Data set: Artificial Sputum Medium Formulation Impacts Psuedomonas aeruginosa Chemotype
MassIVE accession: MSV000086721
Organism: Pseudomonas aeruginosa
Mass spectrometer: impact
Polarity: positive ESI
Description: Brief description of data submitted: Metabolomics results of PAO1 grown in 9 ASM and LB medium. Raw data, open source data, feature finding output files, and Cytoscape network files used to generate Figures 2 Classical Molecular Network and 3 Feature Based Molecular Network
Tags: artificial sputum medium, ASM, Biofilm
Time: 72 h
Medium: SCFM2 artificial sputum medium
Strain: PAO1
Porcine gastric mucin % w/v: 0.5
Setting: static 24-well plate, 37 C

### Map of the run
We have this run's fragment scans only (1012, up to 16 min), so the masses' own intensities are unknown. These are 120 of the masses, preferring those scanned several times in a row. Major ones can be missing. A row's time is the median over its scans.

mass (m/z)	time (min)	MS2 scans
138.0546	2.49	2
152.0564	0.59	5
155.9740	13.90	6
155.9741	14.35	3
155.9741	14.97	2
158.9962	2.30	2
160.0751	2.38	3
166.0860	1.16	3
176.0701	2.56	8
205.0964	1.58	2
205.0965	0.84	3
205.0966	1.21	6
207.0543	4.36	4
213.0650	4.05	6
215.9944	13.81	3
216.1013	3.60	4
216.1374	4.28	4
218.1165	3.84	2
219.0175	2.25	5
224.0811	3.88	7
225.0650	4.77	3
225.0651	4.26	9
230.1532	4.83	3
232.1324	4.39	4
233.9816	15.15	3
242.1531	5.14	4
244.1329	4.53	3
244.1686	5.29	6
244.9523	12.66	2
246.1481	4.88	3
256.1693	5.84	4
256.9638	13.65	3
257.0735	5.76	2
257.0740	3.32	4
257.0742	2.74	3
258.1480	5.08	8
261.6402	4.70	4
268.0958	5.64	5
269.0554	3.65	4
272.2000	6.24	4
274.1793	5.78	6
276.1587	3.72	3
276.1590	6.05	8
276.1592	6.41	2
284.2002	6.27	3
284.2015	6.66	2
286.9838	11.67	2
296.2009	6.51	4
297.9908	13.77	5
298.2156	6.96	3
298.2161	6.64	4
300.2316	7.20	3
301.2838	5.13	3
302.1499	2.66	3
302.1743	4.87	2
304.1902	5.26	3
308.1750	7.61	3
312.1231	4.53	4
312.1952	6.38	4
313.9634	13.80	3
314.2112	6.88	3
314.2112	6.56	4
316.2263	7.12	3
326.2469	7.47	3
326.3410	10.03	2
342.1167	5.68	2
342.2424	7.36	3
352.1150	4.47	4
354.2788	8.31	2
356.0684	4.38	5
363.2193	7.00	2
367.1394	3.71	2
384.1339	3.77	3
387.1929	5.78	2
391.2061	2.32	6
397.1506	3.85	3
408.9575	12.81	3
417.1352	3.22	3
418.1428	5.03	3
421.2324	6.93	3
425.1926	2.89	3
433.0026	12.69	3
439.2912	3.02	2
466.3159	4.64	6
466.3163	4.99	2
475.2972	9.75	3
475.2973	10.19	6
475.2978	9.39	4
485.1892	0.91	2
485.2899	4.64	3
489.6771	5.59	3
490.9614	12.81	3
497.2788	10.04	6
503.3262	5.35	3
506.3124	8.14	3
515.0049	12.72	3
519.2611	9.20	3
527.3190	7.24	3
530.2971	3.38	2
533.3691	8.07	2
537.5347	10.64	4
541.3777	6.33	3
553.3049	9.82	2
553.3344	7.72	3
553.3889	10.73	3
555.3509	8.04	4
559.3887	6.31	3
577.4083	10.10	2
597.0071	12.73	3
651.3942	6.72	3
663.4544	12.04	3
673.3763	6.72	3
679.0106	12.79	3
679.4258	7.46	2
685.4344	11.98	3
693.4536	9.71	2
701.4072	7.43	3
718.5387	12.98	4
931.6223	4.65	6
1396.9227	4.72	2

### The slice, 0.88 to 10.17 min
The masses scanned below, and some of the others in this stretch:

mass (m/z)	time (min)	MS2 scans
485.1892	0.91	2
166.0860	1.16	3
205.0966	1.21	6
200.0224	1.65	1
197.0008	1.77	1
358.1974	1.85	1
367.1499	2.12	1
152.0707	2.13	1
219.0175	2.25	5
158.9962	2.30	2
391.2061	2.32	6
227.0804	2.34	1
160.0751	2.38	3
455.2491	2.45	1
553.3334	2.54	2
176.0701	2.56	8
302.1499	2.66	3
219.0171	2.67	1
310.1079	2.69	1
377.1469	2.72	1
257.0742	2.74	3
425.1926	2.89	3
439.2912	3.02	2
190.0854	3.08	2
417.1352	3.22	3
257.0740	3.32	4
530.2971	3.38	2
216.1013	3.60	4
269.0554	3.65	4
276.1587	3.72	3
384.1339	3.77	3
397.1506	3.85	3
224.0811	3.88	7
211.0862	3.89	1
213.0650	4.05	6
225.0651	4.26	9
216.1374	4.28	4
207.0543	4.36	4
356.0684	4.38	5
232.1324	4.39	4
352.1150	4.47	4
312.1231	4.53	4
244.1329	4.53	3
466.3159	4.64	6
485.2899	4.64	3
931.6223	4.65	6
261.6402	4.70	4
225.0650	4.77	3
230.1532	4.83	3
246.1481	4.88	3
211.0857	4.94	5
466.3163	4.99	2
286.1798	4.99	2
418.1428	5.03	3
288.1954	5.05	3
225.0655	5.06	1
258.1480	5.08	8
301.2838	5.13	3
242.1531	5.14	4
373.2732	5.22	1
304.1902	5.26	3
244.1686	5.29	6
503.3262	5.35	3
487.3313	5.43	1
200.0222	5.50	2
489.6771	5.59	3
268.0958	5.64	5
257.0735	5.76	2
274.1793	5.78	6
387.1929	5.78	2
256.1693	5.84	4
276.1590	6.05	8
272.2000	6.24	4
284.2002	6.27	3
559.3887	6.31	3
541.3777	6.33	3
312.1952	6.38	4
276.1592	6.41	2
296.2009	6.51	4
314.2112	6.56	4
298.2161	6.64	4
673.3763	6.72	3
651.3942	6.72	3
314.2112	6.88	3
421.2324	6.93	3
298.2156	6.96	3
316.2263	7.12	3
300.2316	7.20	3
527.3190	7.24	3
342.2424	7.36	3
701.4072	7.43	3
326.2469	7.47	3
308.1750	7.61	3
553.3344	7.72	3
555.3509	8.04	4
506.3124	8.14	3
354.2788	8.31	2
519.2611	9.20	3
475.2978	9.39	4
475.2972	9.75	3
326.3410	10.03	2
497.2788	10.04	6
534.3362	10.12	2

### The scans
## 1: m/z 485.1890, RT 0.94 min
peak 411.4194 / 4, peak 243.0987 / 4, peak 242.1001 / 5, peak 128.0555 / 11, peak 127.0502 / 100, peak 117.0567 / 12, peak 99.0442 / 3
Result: Ion formula probably C20H29N4O10+. This scan alone may not settle the call. Confidence 0.87.
Annotated peaks:
117.0567 = C8H7N+•
127.0502 = C5H7N2O2+

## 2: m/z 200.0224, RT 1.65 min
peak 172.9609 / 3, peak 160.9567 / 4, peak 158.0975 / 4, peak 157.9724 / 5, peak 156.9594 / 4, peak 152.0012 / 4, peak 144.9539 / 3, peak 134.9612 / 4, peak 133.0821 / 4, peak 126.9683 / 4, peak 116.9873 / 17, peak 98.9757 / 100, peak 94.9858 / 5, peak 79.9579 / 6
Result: Likely inorganic or metal-containing ion. Confidence 0.80.

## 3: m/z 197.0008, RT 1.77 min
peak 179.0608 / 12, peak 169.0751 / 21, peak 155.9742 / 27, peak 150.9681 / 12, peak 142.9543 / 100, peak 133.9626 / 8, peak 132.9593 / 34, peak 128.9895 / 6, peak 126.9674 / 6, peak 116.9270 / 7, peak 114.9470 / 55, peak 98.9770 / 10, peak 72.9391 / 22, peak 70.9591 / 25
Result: Likely inorganic or metal-containing ion. Confidence 0.80.

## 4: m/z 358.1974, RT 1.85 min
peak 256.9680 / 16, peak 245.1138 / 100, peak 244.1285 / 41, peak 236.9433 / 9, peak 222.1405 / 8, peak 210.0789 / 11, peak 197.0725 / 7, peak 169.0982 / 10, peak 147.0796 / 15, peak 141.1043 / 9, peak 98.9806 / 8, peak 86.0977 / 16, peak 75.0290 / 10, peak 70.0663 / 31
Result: C16H28N3O6+; most likely C16H27N3O6 as [M+H]+. No structure assigned. Confidence 0.74.
Candidates for C16H27N3O6 [M+H]+, with the chance of each:
Ile-Pro-Glu, CCC(C)C(N)C(=O)N1CCCC1C(=O)NC(CCC(=O)O)C(=O)O 0.21
Leu-Pro-Glu, CC(C)CC(N)C(=O)N1CCCC1C(=O)NC(CCC(=O)O)C(=O)O 0.08
CCC(C)C(N)C(=O)N1CCCC1C(=O)NC(C(=O)O)C(C)C(=O)O (in silico) 0.04
none of these 0.67
Annotated peaks:
70.0663 = C4H8N+
147.0796 = C10H11O+
169.0982 = C8H13N2O2+
210.0789 = C13H10N2O+•
244.1285 = C10H18N3O4+
245.1138 = C10H17N2O5+

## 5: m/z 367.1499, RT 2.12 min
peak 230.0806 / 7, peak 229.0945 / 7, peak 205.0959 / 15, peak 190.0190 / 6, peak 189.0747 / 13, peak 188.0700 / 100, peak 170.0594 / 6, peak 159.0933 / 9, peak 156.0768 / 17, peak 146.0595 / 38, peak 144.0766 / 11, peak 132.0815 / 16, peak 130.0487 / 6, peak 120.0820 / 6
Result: C17H23N2O7+; most likely C17H22N2O7 as [M+H]+. No structure assigned. Confidence 0.85.
Annotated peaks:
130.0487 = C5H8NO3+
132.0815 = C9H10N+
146.0595 = C9H8NO+
170.0594 = C11H8NO+
188.0700 = C11H10NO2+
205.0959 = C11H13N2O2+
230.0806 = C13H12NO3+

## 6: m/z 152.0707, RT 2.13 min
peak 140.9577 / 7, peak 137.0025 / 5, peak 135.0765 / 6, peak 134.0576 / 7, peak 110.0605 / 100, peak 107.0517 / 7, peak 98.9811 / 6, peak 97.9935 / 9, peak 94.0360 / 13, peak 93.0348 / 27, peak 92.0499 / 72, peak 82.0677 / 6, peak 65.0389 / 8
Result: Likely Acetaminophen, CC(=O)Nc1ccc(O)cc1 (C8H9NO2, [M+H]+). This scan alone may not settle the call. Confidence 0.84.
Candidates for C8H9NO2 [M+H]+, with the chance of each:
Acetaminophen, CC(=O)Nc1ccc(O)cc1 0.84
none of these 0.16
Annotated peaks:
65.0389 = C5H5+ loss of C3H5NO2
92.0499 = C6H6N+ loss of C2H4O2
110.0605 = C6H8NO+ loss of C2H2O

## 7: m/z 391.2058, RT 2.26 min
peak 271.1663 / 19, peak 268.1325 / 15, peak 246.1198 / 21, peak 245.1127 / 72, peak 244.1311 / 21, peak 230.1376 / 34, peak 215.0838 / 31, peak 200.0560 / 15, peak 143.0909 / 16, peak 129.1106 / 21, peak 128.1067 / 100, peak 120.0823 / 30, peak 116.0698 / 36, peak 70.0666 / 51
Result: C17H31N2O8+; most likely C17H30N2O8 as [M+H]+. No structure assigned. Confidence 0.88. Likely class: Carboxylic acids and derivatives. This scan alone may not settle the call.
Annotated peaks:
116.0698 = C5H10NO2+
128.1067 = C7H14NO+
200.0560 = C8H10NO5+
230.1376 = C11H20NO4+
244.1311 = C15H18NO2+
245.1127 = C10H17N2O5+
271.1663 = C13H23N2O4+

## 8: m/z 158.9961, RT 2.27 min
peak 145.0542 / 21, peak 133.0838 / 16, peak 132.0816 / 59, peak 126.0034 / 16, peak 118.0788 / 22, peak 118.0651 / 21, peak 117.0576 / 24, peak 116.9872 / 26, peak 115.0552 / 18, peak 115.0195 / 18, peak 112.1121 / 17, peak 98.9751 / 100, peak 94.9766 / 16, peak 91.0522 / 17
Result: Likely iron adduct ion: FeC2H7N4O+. This scan alone may not settle the call. Confidence 0.75.

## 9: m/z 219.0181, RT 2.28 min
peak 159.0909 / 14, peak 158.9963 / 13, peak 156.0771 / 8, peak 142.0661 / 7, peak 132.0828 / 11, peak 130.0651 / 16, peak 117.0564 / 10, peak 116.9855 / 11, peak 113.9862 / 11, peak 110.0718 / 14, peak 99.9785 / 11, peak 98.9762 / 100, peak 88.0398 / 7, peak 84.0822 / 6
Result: Likely inorganic or metal-containing ion. This scan alone may not settle the call. Confidence 0.74.

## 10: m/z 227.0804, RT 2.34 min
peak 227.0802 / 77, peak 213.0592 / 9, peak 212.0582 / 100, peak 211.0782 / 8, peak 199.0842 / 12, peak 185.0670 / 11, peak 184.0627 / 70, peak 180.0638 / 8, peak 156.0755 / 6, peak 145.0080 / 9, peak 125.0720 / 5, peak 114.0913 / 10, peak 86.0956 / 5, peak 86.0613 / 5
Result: C13H11N2O2+; most likely C13H10N2O2 as [M+H]+. No structure assigned. This scan alone may not settle the call. Confidence 0.73.
Candidates for C13H10N2O2 [M+H]+, with the chance of each:
6-Methoxyphenazin-1-ol, COc1cccc2nc3c(O)cccc3nc12 0.07
C[n+]1c2cc(O)ccc2nc2c([O-])cccc21 (in silico) 0.04
none of these 0.89
Annotated peaks:
184.0627 = C11H8N2O+•
212.0582 = C12H8N2O2+•
227.0802 = C13H11N2O2+ (precursor)

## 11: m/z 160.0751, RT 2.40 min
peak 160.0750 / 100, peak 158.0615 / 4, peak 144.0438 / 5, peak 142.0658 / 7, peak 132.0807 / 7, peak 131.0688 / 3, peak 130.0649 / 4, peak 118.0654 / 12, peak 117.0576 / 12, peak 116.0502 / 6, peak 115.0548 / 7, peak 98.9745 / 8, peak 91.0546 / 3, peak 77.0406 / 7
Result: C10H10NO+; most likely C10H9NO as [M+H]+. No structure assigned. Confidence 0.98.
Annotated peaks:
91.0546 = C7H7+ loss of C3H3NO
115.0548 = C9H7+ loss of CH3NO
116.0502 = C8H6N+ loss of C2H4O
117.0576 = C8H7N+•
118.0654 = C8H8N+ loss of C2H2O
130.0649 = C9H8N+ loss of CH2O
132.0807 = C9H10N+ loss of CO
142.0658 = C10H8N+ loss of H2O
144.0438 = C9H6NO+ loss of CH4
160.0750 = C10H10NO+ (precursor)

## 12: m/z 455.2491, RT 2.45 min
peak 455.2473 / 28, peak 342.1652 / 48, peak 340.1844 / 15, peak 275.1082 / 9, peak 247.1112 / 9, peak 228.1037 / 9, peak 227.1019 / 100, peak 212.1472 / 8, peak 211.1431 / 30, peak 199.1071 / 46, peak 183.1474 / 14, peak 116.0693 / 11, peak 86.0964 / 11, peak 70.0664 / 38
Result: C21H35N4O7+; most likely C21H34N4O7 as [M+H]+. No structure assigned. Confidence 0.94.
Candidates for C21H34N4O7 [M+H]+, with the chance of each:
CCC(C)C(N)C(=O)N1CCCC1C(=O)NC(CCC(=O)O)C(=O)N1CCCC1C(=O)O (in silico) 0.09
CC(C)CC(N)C(=O)N1CCCC1C(=O)NC(CCC(=O)O)C(=O)N1CCCC1C(=O)O (in silico) 0.04
none of these 0.87
Annotated peaks:
86.0964 = C5H12N+
199.1071 = C9H15N2O3+
211.1431 = C11H19N2O2+
227.1019 = C10H15N2O4+
247.1112 = C18H15O+
340.1844 = C16H26N3O5+
342.1652 = C15H24N3O6+
455.2473 = C21H35N4O7+ (precursor)

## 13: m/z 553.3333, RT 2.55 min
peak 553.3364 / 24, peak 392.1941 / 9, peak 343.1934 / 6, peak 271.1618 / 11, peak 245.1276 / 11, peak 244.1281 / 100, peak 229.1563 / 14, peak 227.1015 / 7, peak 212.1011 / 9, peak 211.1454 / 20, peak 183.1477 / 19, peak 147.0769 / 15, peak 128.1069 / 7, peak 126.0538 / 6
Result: Tentatively CC(C)CC(N)C(=O)N1CCCC1C(=O)NC(C(=O)N1CCCC1C(=O)NC(CCC(N)=O)C(=O)O)C(C)C or a related isomer (C26H44N6O7, [M+H]+). Confidence 0.51.
Candidates for C26H44N6O7 [M+H]+, with the chance of each:
CC(C)CC(N)C(=O)N1CCCC1C(=O)NC(C(=O)N1CCCC1C(=O)NC(CCC(N)=O)C(=O)O)C(C)C 0.43
CCC(C)C(N)C(=O)N1CCCC1C(=O)NC(C(=O)N1CCCC1C(=O)NC(CCC(N)=O)C(=O)O)C(C)C (in silico) 0.07
none of these 0.50
Annotated peaks:
126.0538 = C6H8NO2+
128.1069 = C7H14NO+
147.0769 = C5H11N2O3+
211.1454 = C11H19N2O2+
227.1015 = C10H15N2O4+
229.1563 = C14H19N3+•
244.1281 = C10H18N3O4+
245.1276 = C14H17N2O2+
271.1618 = C8H23N4O6+
343.1934 = C10H27N6O7+
553.3364 = C26H45N6O7+ (precursor)

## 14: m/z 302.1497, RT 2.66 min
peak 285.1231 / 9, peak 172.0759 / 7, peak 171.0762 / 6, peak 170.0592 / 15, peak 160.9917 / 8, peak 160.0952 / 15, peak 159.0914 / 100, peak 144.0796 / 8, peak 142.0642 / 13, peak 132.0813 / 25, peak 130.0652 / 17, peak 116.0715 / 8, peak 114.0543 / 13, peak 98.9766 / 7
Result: [M+H]+ of C16H19N3O3; probably trp-pro, NC(Cc1c[nH]c2ccccc12)C(=O)N1CCCC1C(=O)O or a near isomer. Confidence 0.82. Likely class: Carboxylic acids and derivatives.
Annotated peaks:
114.0543 = C5H8NO2+
116.0715 = C5H10NO2+
130.0652 = C9H8N+
132.0813 = C9H10N+
142.0642 = C10H8N+
144.0796 = C10H10N+
159.0914 = C10H11N2+
170.0592 = C11H8NO+
171.0762 = C7H11N2O3+
172.0759 = C11H10NO+
285.1231 = C16H17N2O3+ loss of NH3

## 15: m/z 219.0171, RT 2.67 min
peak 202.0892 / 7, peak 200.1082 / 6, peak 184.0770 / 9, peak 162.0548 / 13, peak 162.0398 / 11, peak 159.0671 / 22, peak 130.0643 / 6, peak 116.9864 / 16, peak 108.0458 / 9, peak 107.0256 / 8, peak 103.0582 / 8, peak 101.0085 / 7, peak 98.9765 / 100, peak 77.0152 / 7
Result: Likely inorganic or metal-containing ion. This scan alone may not settle the call. Confidence 0.73.

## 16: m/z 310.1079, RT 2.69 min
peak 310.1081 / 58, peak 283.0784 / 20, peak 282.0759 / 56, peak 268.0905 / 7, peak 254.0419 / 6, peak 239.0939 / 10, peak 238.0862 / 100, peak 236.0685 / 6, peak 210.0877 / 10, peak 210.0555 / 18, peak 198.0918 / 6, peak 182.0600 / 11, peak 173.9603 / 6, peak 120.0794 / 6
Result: Ion formula probably C18H16NO4+. Confidence 0.58.
Annotated peaks:
120.0794 = C8H10N+
182.0600 = C12H8NO+
198.0918 = C13H12NO+
210.0555 = C13H8NO2+
236.0685 = C15H10NO2+ loss of C3H6O2
238.0862 = C15H12NO2+ loss of C3H4O2
282.0759 = C16H12NO4+ loss of C2H4
310.1081 = C18H16NO4+ (precursor)

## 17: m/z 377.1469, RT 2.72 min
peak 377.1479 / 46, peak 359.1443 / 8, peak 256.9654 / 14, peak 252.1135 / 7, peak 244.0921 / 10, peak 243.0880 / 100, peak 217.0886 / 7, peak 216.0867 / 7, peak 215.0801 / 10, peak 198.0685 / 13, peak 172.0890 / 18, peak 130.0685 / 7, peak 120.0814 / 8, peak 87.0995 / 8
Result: [M+H]+ of C17H20N4O6; best candidate, uncertain: Riboflavin, Cc1cc2nc3c(=O)[nH]c(=O)nc-3n(CC(O)C(O)C(O)CO)c2cc1C. Confidence 0.56. Likely class: Pteridines and derivatives.
Candidates for C17H20N4O6 [M+H]+, with the chance of each:
Riboflavin, Cc1cc2nc3c(=O)[nH]c(=O)nc-3n(CC(O)C(O)C(O)CO)c2cc1C 0.56
Cc1ccc2c(nc3c(=O)[nH]c(=O)nc-3n2CC(O)C(O)C(O)CO)c1C 0.06
none of these 0.38
Annotated peaks:
120.0814 = C8H10N+
172.0890 = C12H12O+•
198.0685 = C13H10O2+•
215.0801 = C12H11N2O2+
216.0867 = C9H14NO5+
252.1135 = C15H14N3O+
377.1479 = C17H21N4O6+ (precursor)

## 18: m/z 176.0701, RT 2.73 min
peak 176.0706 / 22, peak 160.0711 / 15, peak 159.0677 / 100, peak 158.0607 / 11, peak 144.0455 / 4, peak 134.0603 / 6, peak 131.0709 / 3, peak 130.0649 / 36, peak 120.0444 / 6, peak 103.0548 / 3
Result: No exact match. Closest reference: 3-ethyl-6-hydroxyphthalide, CCC1OC(=O)c2cc(O)ccc21 ([M+CH3CN+H]+ 220.0968), shifted by -44.0262 (-C2H4O). That gives C8H6O2 ([M+CH3CN+H]+). The formula is firmer than the structure.
Annotated peaks:
103.0548 = C8H7+ loss of C2H3NO2
120.0444 = C7H6NO+ loss of C3H4O
130.0649 = C9H8N+ loss of CH2O2
134.0603 = C8H8NO+ loss of C2H2O
158.0607 = C10H8NO+ loss of H2O
159.0677 = C10H9NO+•
176.0706 = C10H10NO2+ (precursor)

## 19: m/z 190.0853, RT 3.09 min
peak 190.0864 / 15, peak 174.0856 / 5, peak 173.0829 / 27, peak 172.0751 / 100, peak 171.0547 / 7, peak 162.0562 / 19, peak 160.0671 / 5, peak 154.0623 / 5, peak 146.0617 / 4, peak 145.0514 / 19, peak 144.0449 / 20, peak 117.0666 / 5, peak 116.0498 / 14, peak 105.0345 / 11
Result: C11H12NO2+; most likely C11H11NO2 as [M+H]+. No structure assigned. Confidence 0.93.
Annotated peaks:
105.0345 = C7H5O+ loss of C4H7NO
116.0498 = C8H6N+ loss of C3H6O2
144.0449 = C9H6NO+ loss of C2H6O
145.0514 = C9H7NO+•
172.0751 = C11H10NO+ loss of H2O
173.0829 = C11H11NO+•
190.0864 = C11H12NO2+ (precursor)

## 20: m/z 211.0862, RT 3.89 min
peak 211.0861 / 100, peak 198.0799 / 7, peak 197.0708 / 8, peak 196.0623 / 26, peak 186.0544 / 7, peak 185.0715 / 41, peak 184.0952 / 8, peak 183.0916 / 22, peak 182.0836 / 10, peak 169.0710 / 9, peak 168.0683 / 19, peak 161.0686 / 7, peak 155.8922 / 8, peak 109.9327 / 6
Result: C13H11N2O+; most likely C13H10N2O as [M+H]+. No structure assigned. Confidence 0.93.
Candidates for C13H10N2O [M+H]+, with the chance of each:
Pyocyanin, C[n+]1c2ccccc2nc2c([O-])cccc21 0.33
none of these 0.67
Annotated peaks:
168.0683 = C11H8N2+•
182.0836 = C12H10N2+•
183.0916 = C12H11N2+ loss of CO
185.0715 = C11H9N2O+ loss of C2H2
196.0623 = C12H8N2O+•
197.0708 = C12H9N2O+ loss of CH2
198.0799 = C12H10N2O+•
211.0861 = C13H11N2O+ (precursor)

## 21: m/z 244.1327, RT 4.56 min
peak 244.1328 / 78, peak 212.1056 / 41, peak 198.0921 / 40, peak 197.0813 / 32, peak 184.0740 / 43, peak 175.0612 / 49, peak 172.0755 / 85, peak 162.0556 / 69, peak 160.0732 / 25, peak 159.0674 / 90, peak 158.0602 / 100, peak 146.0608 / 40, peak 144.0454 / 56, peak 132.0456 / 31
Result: The ion is best explained as C15H18NO2+.
Annotated peaks:
144.0454 = C9H6NO+
146.0608 = C9H8NO+ loss of C6H10O
158.0602 = C10H8NO+ loss of C5H10O
159.0674 = C10H9NO+•
162.0556 = C9H8NO2+ loss of C6H10
172.0755 = C11H10NO+ loss of C4H8O
175.0612 = C10H9NO2+•
198.0921 = C13H12NO+ loss of C2H6O
212.1056 = C14H14NO+ loss of CH4O
244.1328 = C15H18NO2+ (precursor)

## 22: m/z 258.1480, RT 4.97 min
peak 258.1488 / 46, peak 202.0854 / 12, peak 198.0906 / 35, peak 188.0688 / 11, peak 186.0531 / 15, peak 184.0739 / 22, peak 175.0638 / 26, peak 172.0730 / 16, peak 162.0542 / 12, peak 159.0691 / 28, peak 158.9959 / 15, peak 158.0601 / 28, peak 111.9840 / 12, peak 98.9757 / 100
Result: Ion formula probably C16H20NO2+.

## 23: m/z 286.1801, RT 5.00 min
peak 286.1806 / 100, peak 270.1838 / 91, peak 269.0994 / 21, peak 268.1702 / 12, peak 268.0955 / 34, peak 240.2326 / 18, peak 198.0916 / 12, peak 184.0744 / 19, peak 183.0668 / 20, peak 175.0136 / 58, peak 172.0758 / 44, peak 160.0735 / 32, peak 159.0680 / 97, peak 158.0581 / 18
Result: C18H24NO2+; most likely C18H23NO2 as [M+H]+. No structure assigned.

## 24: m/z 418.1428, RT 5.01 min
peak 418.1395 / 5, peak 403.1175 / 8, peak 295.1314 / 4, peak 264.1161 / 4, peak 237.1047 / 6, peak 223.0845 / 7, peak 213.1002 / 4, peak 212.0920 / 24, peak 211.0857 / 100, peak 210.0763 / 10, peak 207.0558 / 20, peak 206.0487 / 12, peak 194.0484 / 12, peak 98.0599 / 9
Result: Ion formula probably C20H24N3O5S+. Confidence 0.59.
Annotated peaks:
98.0599 = C5H8NO+
194.0484 = C6H12NO4S+
206.0487 = C7H12NO4S+
207.0558 = C13H7N2O+
210.0763 = C10H12NO4+
211.0857 = C13H11N2O+
237.1047 = C12H17N2OS+
295.1314 = C19H19O3+
418.1395 = C20H24N3O5S+ (precursor)

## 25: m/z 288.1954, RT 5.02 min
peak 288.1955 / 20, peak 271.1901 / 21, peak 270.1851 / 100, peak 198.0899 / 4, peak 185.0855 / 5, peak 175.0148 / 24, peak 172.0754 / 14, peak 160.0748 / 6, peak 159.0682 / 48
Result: Ion formula probably C18H26NO2+. This scan alone may not settle the call. Confidence 0.86.
Annotated peaks:
159.0682 = C10H9NO+•
160.0748 = C10H10NO+
172.0754 = C11H10NO+
270.1851 = C18H24NO+ loss of H2O
288.1955 = C18H26NO2+ (precursor)

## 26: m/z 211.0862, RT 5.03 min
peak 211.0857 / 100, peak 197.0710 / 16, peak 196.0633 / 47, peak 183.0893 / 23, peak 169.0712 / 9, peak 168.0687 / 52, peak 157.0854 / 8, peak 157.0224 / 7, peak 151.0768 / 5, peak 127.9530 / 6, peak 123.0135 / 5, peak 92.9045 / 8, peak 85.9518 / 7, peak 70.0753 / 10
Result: C13H11N2O+; most likely C13H10N2O as [M+H]+. No structure assigned. This scan alone may not settle the call. Confidence 0.85.
Candidates for C13H10N2O [M+H]+, with the chance of each:
Pyocyanin, C[n+]1c2ccccc2nc2c([O-])cccc21 0.20
none of these 0.80
Annotated peaks:
168.0687 = C11H8N2+•
196.0633 = C12H8N2O+•
197.0710 = C12H9N2O+ loss of CH2
211.0857 = C13H11N2O+ (precursor)

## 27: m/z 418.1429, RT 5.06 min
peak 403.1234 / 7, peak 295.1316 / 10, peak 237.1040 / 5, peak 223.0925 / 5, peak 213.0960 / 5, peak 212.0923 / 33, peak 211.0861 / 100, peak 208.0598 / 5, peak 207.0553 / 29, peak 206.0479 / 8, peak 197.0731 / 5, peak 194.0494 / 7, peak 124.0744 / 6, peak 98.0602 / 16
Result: Ion formula probably C20H24N3O5S+. Confidence 0.59.
Annotated peaks:
98.0602 = C5H8NO+
124.0744 = C7H10NO+
194.0494 = C6H12NO4S+
197.0731 = C9H13N2OS+
206.0479 = C7H12NO4S+
207.0553 = C13H7N2O+
211.0861 = C13H11N2O+
237.1040 = C12H17N2OS+
295.1316 = C19H19O3+

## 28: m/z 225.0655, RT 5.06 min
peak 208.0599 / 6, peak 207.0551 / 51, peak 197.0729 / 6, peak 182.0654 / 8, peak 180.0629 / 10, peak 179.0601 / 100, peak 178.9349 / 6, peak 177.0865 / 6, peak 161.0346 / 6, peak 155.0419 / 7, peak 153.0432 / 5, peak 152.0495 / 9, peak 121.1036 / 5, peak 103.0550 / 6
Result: [M+H]+ of C13H8N2O2; best candidate, uncertain: phenazine-1-carboxylic acid, O=C(O)c1cccc2nc3ccccc3nc12. This scan alone may not settle the call. Confidence 0.52.
Candidates for C13H8N2O2 [M+H]+, with the chance of each:
phenazine-1-carboxylic acid, O=C(O)c1cccc2nc3ccccc3nc12 0.52
none of these 0.48
Annotated peaks:
152.0495 = C11H6N+ loss of C2H3NO2
161.0346 = C8H5N2O2+ loss of C5H4
179.0601 = C12H7N2+ loss of CH2O2
207.0551 = C13H7N2O+ loss of H2O

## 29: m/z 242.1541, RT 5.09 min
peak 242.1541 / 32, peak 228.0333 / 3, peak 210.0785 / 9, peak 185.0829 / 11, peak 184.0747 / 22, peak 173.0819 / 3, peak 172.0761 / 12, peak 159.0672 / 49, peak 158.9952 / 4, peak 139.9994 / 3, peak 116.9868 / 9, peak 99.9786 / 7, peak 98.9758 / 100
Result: Ion formula C16H20NO+; adduct and structure open.

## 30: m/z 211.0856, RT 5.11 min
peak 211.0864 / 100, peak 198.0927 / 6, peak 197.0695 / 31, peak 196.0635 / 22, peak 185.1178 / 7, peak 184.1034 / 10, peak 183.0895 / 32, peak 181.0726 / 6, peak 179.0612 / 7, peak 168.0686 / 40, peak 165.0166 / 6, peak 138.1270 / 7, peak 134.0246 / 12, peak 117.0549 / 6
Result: Ion formula C13H11N2O+; adduct and structure open. This scan alone may not settle the call.

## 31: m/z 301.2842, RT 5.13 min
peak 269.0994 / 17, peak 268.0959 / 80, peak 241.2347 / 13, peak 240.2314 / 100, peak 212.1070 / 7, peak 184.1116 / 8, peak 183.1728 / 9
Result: Tentatively lauramidopropyl dimethylamine oxide, CCCCCCCCCCCC(=O)NCCC[N+](C)(C)[O-] or a related isomer (C17H36N2O2, [M+H]+). Much of the strong signal is not assigned to this ion.

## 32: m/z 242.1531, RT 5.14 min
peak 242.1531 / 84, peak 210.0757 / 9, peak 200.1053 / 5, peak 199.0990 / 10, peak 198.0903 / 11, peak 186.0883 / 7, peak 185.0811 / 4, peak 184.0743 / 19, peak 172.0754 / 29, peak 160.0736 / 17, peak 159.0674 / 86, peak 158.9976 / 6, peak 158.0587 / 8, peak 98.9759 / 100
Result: Ion formula C16H20NO+; adduct and structure open. Confidence 0.94. Likely class: Quinolines and derivatives.
Annotated peaks:
158.0587 = C10H8NO+ loss of C6H12
159.0674 = C10H9NO+•
172.0754 = C11H10NO+ loss of C5H10
198.0903 = C13H12NO+ loss of C3H8
200.1053 = C13H14NO+ loss of C3H6
242.1531 = C16H20NO+ (precursor)

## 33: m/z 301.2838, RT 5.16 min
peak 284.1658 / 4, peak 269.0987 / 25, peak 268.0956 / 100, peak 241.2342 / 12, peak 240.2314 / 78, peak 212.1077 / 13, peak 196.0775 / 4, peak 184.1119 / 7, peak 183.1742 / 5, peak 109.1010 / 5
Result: Ion formula probably C17H37N2O2+. Much of the strong signal is not assigned to this ion.

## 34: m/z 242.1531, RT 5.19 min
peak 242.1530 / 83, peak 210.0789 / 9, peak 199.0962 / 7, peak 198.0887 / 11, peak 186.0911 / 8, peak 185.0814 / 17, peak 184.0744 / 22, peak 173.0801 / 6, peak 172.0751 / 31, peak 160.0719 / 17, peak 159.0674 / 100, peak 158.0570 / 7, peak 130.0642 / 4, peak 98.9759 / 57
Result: Ion formula C16H20NO+; adduct and structure open. Confidence 0.93. Likely class: Quinolines and derivatives. This scan alone may not settle the call.
Annotated peaks:
130.0642 = C9H8N+
159.0674 = C10H9NO+•
172.0751 = C11H10NO+ loss of C5H10
186.0911 = C12H12NO+ loss of C4H8
242.1530 = C16H20NO+ (precursor)

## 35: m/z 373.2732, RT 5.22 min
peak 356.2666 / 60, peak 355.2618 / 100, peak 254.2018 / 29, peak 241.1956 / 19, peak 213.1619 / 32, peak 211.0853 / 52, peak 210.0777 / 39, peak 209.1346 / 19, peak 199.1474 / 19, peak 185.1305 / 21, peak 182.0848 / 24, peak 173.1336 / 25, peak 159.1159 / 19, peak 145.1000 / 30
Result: Ion formula C24H37O3+; adduct and structure open. Confidence 0.99. Likely class: Steroids and steroid derivatives.
Annotated peaks:
145.1000 = C11H13+
159.1159 = C12H15+
173.1336 = C13H17+
199.1474 = C15H19+
213.1619 = C16H21+
241.1956 = C18H25+
254.2018 = C19H26+•
355.2618 = C24H35O2+ loss of H2O

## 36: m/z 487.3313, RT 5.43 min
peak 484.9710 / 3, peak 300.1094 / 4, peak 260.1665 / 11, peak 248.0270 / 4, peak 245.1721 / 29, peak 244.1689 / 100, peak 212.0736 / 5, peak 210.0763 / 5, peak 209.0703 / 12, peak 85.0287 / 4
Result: Ion formula C32H43N2O2+; adduct and structure open. Confidence 0.96.
Annotated peaks:
85.0287 = C4H5O2+
209.0703 = C13H9N2O+
244.1689 = C16H22NO+

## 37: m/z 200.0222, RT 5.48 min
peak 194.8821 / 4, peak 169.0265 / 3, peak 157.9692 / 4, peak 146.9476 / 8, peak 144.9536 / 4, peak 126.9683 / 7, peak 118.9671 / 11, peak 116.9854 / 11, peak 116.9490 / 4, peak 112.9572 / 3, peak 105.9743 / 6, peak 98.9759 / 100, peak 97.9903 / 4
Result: Likely inorganic or metal-containing ion. Confidence 0.80.

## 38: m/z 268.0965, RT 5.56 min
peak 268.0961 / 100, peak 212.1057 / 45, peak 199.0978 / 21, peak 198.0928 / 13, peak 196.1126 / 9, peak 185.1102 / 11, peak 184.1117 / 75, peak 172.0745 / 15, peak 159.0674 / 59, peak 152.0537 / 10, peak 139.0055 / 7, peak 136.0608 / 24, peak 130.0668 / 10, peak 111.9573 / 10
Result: C16H14NO3+; most likely C16H13NO3 as [M+H]+. No structure assigned. This scan alone may not settle the call. Confidence 0.75.
Candidates, with the chance of each:
Coumarin 343, O=C(O)c1cc2cc3c4c(c2oc1=O)CCCN4CCC3 as [M+H-H2O]+ 0.09
COc1cccc(-c2cc(=O)c3ccccc3o2)c1N as [M+H]+ 0.04
none of these 0.87
Annotated peaks:
159.0674 = C10H9NO+•
172.0745 = C11H10NO+ loss of C5H4O2
184.1117 = C13H14N+ loss of C3O3
196.1126 = C14H14N+ loss of C2O3
199.0978 = C13H13NO+•
212.1057 = C14H14NO+ loss of C2O2
268.0961 = C16H14NO3+ (precursor)

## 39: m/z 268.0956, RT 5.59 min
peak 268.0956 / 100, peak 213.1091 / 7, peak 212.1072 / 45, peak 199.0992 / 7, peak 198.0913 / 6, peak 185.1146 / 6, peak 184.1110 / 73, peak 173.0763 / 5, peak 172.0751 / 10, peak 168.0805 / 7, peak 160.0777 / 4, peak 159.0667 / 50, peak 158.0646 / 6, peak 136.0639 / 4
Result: Ion formula C16H14NO3+; adduct and structure open. Confidence 1.00.
Annotated peaks:
159.0667 = C10H9NO+•
168.0805 = C12H10N+
172.0751 = C11H10NO+ loss of C5H4O2
184.1110 = C13H14N+ loss of C3O3
198.0913 = C13H12NO+ loss of C3H2O2
199.0992 = C13H13NO+•
212.1072 = C14H14NO+ loss of C2O2
268.0956 = C16H14NO3+ (precursor)

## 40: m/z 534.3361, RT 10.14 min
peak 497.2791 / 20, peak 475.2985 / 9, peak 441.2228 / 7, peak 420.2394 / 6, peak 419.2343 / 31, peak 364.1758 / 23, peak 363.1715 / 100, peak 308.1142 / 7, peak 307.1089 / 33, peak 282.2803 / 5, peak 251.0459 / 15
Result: C30H49NO5P+; most likely C30H45O5P as [M+NH4]+. No structure assigned. Confidence 0.94.
Candidates for C30H45O5P [M+NH4]+, with the chance of each:
CC(=O)OP(=O)(Oc1ccc(C(C)(C)C)cc1C(C)(C)C)Oc1ccc(C(C)(C)C)cc1C(C)(C)C (in silico) 0.22
none of these 0.78
Annotated peaks:
251.0459 = C12H12O4P+
282.2803 = C18H36NO+
307.1089 = C16H20O4P+
363.1715 = C20H28O4P+
419.2343 = C24H36O4P+
475.2985 = C28H44O4P+ loss of C2H5NO

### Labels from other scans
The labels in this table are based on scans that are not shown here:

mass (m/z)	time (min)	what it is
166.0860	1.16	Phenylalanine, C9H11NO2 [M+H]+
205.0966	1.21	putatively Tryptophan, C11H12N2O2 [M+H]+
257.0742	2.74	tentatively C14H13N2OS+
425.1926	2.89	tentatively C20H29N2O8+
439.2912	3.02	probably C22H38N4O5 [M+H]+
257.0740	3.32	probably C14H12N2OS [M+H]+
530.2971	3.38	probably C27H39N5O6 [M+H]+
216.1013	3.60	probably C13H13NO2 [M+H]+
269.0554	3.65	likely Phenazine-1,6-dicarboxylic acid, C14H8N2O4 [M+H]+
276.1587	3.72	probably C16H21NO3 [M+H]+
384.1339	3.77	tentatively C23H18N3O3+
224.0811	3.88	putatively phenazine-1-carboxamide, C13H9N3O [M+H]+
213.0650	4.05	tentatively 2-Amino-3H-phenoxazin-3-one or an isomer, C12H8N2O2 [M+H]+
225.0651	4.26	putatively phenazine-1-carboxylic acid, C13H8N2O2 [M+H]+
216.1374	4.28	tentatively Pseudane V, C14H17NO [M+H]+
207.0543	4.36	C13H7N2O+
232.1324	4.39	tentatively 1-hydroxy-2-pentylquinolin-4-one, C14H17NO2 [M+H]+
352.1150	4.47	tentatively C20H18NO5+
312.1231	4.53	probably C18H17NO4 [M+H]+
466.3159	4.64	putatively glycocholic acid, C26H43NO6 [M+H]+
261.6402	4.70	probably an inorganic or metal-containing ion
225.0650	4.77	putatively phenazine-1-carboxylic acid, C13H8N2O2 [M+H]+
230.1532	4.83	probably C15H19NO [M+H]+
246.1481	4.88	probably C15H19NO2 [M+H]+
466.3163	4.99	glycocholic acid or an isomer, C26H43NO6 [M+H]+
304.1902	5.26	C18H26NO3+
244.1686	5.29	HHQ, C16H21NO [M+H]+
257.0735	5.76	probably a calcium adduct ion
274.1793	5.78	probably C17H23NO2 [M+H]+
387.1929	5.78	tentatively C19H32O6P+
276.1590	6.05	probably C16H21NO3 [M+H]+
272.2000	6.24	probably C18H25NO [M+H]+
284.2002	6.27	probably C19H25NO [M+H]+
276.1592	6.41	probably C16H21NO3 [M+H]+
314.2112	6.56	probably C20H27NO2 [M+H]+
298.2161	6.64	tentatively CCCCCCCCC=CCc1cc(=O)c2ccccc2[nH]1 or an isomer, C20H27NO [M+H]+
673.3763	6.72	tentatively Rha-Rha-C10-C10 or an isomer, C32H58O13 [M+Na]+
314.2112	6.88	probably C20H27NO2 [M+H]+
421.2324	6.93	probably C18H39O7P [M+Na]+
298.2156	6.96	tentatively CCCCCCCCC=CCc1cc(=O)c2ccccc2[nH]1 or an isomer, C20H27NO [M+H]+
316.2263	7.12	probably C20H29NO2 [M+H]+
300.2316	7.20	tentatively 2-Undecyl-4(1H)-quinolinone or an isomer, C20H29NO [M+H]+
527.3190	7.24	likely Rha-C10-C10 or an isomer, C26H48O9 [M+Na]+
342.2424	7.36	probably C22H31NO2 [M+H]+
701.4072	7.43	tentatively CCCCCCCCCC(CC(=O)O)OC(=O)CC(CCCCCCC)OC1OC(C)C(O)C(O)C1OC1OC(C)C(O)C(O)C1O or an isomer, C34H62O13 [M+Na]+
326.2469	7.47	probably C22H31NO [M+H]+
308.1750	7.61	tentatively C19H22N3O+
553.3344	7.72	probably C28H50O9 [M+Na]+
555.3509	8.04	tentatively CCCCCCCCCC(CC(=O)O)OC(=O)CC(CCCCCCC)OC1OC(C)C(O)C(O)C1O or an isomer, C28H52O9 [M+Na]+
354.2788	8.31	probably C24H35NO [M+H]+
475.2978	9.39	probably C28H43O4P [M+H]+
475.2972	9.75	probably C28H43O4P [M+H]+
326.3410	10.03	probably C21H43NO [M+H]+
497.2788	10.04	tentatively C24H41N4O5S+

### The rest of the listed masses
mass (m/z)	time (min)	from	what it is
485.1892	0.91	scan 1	tentatively C20H29N4O10+
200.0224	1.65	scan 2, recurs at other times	probably an inorganic or metal-containing ion (perhaps background, or a peak's tail)
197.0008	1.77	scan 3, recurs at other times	probably an inorganic or metal-containing ion (perhaps background, or a peak's tail)
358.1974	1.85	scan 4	probably C16H27N3O6 [M+H]+
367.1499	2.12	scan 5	probably C17H22N2O7 [M+H]+
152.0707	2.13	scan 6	likely Acetaminophen, C8H9NO2 [M+H]+
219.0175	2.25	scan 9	probably an inorganic or metal-containing ion
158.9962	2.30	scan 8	probably an iron adduct ion
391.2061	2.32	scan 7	probably C17H30N2O8 [M+H]+
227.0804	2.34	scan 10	probably C13H10N2O2 [M+H]+
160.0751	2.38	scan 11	probably C10H9NO [M+H]+
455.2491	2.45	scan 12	probably C21H34N4O7 [M+H]+
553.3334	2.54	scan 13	tentatively CC(C)CC(N)C(=O)N1CCCC1C(=O)NC(C(=O)N1CCCC1C(=O)NC(CCC(N)=O)C(=O)O)C(C)C or an isomer, C26H44N6O7 [M+H]+
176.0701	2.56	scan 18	probably C8H6O2 [M+CH3CN+H]+
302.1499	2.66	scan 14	likely trp-pro or an isomer, C16H19N3O3 [M+H]+
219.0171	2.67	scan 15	probably an inorganic or metal-containing ion
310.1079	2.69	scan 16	tentatively C18H16NO4+
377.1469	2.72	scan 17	tentatively Riboflavin, C17H20N4O6 [M+H]+
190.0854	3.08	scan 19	probably C11H11NO2 [M+H]+
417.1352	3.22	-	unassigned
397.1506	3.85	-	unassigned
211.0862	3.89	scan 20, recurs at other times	probably C13H10N2O [M+H]+ (perhaps background, or a peak's tail)
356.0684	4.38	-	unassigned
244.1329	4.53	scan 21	C15H18NO2+
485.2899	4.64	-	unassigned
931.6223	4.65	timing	probably [2M+H]+ of the molecule that gives 466.3159 (putatively glycocholic acid)
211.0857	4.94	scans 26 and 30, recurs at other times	probably C13H10N2O [M+H]+ (perhaps background, or a peak's tail)
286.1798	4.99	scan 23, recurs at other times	probably C18H23NO2 [M+H]+ (perhaps background, or a peak's tail)
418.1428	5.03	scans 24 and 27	tentatively C20H24N3O5S+
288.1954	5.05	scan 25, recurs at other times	tentatively C18H26NO2+ (perhaps background, or a peak's tail)
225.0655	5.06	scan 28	tentatively phenazine-1-carboxylic acid, C13H8N2O2 [M+H]+
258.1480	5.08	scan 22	tentatively C16H20NO2+
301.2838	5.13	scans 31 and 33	tentatively lauramidopropyl dimethylamine oxide or an isomer, C17H36N2O2 [M+H]+ (the spectrum may be mixed), usually a lab contaminant
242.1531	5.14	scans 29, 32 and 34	probably C16H20NO+
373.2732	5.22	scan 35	C24H37O3+
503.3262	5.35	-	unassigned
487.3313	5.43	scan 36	C32H43N2O2+
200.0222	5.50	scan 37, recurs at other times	probably an inorganic or metal-containing ion (perhaps background, or a peak's tail)
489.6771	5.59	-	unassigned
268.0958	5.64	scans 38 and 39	probably C16H13NO3 [M+H]+
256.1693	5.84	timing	probably [M+H-H2O]+ of the molecule that gives 274.1793 (C17H23NO2)
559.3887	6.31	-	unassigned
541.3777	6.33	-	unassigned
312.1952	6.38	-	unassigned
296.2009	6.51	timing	probably [M+H-H2O]+ of the molecule that gives 314.2112 (C20H27NO2)
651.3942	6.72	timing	probably [M+H]+ of the molecule that gives 673.3763 (tentatively Rha-Rha-C10-C10 or an isomer)
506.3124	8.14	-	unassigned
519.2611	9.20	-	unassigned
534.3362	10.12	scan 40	probably C30H45O5P [M+NH4]+

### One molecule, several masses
- At 4.64 min, 2 masses probably come from one molecule, putatively glycocholic acid (C26H43NO6): 466.3159 [M+H]+ and 931.6223 [2M+H]+.
- At 5.78 min, 2 masses probably come from one molecule, C17H23NO2: 274.1793 [M+H]+ and 256.1693 [M+H-H2O]+.
- At 6.56 min, 2 masses probably come from one molecule, C20H27NO2: 314.2112 [M+H]+ and 296.2009 [M+H-H2O]+.
- At 6.72 min, 2 masses probably come from one molecule, tentatively Rha-Rha-C10-C10 or an isomer (C32H58O13): 673.3763 [M+Na]+ and 651.3942 [M+H]+.